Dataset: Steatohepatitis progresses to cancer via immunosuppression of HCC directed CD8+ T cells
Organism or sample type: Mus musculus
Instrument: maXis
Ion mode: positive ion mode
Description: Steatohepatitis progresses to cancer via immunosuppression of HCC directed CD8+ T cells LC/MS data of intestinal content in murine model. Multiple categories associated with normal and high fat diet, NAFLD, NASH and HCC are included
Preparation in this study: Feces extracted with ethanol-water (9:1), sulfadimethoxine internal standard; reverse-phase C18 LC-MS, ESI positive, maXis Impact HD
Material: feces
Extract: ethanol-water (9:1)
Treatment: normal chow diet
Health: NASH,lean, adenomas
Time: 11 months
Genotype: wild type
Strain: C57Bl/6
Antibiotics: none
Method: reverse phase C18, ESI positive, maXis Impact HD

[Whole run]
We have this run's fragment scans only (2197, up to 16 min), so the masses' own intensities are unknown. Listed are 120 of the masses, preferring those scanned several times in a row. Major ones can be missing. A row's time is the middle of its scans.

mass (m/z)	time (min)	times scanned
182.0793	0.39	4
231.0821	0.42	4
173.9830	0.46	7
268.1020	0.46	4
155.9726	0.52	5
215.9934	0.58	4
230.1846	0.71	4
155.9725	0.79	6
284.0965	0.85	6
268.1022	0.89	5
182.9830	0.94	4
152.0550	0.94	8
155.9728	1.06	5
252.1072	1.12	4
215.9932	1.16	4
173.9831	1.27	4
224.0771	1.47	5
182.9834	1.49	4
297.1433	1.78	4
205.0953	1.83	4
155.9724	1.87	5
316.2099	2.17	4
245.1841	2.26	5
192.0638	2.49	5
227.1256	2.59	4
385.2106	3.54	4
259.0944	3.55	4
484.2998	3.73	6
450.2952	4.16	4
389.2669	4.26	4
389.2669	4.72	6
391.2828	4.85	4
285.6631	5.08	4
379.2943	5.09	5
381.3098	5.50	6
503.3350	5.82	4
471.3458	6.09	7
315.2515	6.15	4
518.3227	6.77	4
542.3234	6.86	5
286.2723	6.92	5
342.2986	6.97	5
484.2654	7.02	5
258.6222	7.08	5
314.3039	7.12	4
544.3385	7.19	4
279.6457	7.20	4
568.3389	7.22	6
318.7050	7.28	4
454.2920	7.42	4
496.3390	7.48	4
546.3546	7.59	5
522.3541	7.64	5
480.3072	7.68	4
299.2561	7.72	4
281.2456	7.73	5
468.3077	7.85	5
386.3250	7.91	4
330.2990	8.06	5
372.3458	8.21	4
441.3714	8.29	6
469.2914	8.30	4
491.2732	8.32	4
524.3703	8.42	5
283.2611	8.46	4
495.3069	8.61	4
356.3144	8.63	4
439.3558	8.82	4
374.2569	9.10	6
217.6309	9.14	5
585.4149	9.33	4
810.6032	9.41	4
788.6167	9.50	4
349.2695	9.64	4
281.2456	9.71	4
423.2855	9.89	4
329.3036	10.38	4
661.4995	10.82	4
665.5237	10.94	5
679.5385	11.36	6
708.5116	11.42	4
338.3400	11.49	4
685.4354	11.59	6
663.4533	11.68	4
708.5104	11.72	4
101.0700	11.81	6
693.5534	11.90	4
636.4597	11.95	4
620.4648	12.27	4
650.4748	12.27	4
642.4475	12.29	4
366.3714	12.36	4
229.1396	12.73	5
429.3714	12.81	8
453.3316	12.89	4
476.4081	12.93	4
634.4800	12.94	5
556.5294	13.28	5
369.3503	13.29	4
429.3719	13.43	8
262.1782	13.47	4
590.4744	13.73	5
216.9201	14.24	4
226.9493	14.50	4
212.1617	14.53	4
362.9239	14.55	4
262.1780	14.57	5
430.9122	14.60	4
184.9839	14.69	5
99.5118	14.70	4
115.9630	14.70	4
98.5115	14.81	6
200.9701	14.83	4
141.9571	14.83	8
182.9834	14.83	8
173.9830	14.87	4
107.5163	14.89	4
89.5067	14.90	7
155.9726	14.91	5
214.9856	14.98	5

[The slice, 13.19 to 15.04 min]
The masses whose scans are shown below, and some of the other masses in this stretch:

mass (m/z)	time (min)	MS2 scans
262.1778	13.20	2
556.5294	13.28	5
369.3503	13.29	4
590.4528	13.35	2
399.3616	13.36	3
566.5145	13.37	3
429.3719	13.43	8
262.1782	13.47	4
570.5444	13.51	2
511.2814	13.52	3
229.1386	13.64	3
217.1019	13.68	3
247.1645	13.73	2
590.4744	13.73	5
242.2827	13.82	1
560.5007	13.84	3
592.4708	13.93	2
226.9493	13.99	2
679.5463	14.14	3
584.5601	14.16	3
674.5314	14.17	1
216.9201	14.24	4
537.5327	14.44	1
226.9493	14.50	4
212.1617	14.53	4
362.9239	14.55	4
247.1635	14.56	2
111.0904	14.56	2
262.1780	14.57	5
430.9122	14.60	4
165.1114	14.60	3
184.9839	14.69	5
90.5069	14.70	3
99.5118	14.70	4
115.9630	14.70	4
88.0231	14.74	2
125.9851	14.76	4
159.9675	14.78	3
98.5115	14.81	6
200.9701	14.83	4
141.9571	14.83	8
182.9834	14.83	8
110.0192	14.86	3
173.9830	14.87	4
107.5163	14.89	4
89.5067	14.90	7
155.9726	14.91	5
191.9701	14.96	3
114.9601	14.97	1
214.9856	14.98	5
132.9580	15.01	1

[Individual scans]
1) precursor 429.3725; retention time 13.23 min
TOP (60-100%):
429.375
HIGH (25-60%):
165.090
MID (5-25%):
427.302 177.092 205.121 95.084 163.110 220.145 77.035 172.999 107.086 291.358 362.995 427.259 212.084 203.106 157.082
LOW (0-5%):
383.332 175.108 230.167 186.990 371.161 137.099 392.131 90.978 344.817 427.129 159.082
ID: Tentative composition C29H49O2+.

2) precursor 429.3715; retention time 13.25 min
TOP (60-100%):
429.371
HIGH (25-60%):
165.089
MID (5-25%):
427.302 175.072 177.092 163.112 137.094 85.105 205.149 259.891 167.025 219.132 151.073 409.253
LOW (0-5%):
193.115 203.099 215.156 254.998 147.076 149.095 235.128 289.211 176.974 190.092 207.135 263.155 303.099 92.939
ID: Tentative composition C29H49O2+.

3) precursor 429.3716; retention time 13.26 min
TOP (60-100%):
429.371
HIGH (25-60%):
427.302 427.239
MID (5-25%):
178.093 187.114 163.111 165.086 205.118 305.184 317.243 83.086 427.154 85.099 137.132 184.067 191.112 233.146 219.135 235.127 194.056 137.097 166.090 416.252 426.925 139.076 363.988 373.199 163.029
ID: Composition C29H49O2+; not identified further. A better scan would help confirm this. Some main peaks are unassigned, so the spectrum may be mixed.

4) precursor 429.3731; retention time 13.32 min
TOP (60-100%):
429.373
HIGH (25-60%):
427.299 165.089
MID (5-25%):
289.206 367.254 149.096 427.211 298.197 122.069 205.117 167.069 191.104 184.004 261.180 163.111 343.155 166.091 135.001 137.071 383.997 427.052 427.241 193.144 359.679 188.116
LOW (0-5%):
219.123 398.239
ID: Composition C29H49O2+; not identified further. A better scan would help confirm this.

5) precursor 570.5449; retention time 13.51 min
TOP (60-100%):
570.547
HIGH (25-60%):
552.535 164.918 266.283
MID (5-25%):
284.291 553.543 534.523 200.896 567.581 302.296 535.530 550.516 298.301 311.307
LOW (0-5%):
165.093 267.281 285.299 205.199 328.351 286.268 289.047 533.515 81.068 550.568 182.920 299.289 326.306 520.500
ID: Likely the lipid Cer 35:0;O3 (C35H71NO4, [M+H]+). Estimated probability 0.75.
Assigned peaks:
- 81.068: C6H9+
- 165.093: C10H13O2+
- 266.283: C18H36N+
- 326.306: C20H40NO2+
- 534.523: C35H68NO2+ loss of 2 H2O
- 552.535: C35H70NO3+ loss of H2O
- 570.547: C35H72NO4+ (precursor)

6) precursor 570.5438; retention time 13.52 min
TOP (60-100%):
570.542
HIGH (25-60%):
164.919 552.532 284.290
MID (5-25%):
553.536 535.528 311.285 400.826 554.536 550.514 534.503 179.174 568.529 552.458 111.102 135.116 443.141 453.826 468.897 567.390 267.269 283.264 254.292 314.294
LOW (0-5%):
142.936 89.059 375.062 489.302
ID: Composition C35H72NO4+; not identified further. A better scan would help confirm this.

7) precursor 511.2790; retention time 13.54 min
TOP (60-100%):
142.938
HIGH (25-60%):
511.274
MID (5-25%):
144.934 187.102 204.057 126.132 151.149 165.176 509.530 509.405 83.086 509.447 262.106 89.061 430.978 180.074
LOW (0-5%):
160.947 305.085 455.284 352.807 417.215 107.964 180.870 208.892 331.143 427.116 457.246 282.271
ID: Small ions: 151.149 C11H19+, 89.061 C4H9O2+, 83.086 C6H11+. Formula: undetermined. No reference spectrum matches.

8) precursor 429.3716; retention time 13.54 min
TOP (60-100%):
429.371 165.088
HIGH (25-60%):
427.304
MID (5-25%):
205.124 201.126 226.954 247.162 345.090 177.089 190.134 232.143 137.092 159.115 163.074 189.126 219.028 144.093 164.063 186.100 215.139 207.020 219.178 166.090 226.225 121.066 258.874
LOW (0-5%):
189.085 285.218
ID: Composition C29H49O2+; not identified further. A better scan would help confirm this.

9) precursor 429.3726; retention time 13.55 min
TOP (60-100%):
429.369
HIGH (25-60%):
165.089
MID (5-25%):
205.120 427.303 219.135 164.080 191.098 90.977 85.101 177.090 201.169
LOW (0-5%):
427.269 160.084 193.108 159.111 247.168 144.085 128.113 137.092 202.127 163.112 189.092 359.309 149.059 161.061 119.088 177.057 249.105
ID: Composition C29H49O2+; not identified further.

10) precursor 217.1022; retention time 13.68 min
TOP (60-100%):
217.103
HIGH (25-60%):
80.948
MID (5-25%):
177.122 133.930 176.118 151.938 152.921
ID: Reads as inorganic or metal-containing ion. A better scan would help confirm this. Estimated probability 0.72.

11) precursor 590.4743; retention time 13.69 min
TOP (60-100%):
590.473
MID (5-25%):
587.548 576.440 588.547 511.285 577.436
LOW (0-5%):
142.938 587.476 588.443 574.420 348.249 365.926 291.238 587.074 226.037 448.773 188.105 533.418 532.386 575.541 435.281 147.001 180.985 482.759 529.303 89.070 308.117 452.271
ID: Tentative composition C34H65NNaO5+. A better scan would help confirm this.

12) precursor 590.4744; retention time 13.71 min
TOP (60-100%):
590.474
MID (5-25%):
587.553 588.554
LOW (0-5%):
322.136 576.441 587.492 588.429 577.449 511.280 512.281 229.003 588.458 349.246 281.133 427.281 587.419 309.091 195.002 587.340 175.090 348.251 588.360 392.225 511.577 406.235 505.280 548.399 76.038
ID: Tentative composition C34H65NNaO5+. A better scan would help confirm this.

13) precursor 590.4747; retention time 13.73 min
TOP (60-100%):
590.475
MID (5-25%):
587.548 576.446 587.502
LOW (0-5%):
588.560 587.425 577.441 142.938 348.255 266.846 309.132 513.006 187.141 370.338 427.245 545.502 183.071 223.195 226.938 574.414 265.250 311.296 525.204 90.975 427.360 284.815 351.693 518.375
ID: Tentative composition C34H65NNaO5+. A better scan would help confirm this.

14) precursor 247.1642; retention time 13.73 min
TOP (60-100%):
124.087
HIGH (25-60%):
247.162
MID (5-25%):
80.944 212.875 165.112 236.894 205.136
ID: Tentative composition C12H19N6+. A better scan would help confirm this. Estimated probability 0.83.
Assigned peaks:
- 124.087: C6H10N3+
- 165.112: C8H13N4+ loss of C4H6N2

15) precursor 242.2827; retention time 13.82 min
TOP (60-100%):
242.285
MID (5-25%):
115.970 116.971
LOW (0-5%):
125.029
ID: Tentative composition C16H36N+.

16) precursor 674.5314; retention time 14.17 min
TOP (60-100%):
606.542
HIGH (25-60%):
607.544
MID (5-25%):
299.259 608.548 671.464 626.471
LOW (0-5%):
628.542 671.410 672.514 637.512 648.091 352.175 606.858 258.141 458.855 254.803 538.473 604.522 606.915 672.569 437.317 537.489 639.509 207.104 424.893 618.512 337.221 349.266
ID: Reads as inorganic or metal-containing ion. Estimated probability 0.80.

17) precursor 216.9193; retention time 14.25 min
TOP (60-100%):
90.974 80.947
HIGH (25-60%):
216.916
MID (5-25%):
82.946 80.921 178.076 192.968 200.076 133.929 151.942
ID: Reads as inorganic or metal-containing ion. A better scan would help confirm this. Estimated probability 0.78.

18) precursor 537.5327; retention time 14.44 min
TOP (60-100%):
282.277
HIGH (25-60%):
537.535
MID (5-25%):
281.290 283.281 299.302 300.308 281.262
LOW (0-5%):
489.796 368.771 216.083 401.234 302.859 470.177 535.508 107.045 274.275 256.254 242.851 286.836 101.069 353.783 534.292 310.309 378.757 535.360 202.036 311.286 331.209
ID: [M+H]+ of C34H68N2O2; a weak lead is N-[2-(hexadecanoylamino)ethyl]hexadecanamide, CCCCCCCCCCCCCCCC(=O)NCCNC(=O)CCCCCCCCCCCCCCC or something close to it. Estimated probability 0.59. Likely class: Fatty Acyls. A better scan would help confirm this.
Assigned peaks:
- 282.277: C18H36NO+
- 299.302: C18H39N2O+
- 537.535: C34H69N2O2+ (precursor)

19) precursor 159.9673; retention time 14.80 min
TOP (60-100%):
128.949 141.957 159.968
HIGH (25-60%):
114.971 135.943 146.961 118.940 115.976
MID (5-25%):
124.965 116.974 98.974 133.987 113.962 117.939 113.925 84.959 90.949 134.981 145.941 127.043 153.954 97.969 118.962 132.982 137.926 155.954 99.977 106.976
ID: Reads as inorganic or metal-containing ion. Estimated probability 0.80.

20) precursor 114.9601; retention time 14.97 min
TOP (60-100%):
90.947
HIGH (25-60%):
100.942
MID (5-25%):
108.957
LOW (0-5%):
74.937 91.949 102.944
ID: Reads as inorganic or metal-containing ion. Estimated probability 0.80.

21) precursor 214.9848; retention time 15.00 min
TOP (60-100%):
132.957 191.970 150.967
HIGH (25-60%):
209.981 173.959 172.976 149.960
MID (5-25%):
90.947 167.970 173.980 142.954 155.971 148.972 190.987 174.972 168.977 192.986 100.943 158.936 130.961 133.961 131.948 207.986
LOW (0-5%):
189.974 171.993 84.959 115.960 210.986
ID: Reads as inorganic or metal-containing ion. Estimated probability 0.80.

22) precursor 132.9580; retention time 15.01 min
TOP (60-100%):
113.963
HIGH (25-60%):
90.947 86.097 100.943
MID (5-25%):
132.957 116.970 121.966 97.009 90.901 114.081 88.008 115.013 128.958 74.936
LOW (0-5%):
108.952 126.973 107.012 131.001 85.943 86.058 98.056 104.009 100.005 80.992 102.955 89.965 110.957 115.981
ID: Reads as inorganic or metal-containing ion. Estimated probability 0.80.

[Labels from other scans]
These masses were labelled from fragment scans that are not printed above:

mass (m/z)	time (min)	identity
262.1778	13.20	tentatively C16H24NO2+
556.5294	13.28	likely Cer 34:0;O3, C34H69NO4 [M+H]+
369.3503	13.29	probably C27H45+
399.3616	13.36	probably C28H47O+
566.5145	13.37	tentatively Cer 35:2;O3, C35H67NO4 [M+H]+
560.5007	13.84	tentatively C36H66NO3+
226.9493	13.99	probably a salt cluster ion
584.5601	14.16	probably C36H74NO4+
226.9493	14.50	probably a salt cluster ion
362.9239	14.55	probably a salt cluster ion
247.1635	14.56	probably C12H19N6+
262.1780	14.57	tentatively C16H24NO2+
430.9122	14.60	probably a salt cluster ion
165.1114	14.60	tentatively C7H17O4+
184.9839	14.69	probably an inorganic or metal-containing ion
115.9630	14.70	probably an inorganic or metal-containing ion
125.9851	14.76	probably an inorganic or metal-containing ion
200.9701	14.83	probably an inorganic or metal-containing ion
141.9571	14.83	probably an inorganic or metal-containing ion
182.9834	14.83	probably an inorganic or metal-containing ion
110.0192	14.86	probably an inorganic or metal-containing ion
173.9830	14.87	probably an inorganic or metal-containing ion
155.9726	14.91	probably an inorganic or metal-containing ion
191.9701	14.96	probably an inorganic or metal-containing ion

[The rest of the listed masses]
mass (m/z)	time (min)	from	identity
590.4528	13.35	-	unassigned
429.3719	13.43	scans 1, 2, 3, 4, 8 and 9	tentatively C29H49O2+
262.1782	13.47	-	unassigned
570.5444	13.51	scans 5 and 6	likely Cer 35:0;O3, C35H71NO4 [M+H]+
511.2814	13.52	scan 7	unassigned
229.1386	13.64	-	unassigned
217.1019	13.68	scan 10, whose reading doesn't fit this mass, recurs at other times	unassigned (perhaps background, or a peak's tail)
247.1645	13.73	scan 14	tentatively C12H19N6+
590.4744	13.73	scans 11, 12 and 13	tentatively C34H65NNaO5+
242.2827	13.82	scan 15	tentatively C16H36N+
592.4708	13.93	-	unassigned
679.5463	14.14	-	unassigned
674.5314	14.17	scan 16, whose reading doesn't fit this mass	unassigned
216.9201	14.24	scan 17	probably an inorganic or metal-containing ion
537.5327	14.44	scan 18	tentatively N-[2-(hexadecanoylamino)ethyl]hexadecanamide or an isomer, C34H68N2O2 [M+H]+, usually a lab contaminant
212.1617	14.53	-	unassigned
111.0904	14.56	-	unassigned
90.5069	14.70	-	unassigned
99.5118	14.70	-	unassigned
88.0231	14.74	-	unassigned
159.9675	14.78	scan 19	probably an inorganic or metal-containing ion
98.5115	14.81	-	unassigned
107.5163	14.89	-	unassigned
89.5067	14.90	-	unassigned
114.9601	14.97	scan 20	probably an inorganic or metal-containing ion
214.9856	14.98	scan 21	probably an inorganic or metal-containing ion
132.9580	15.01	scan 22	probably an inorganic or metal-containing ion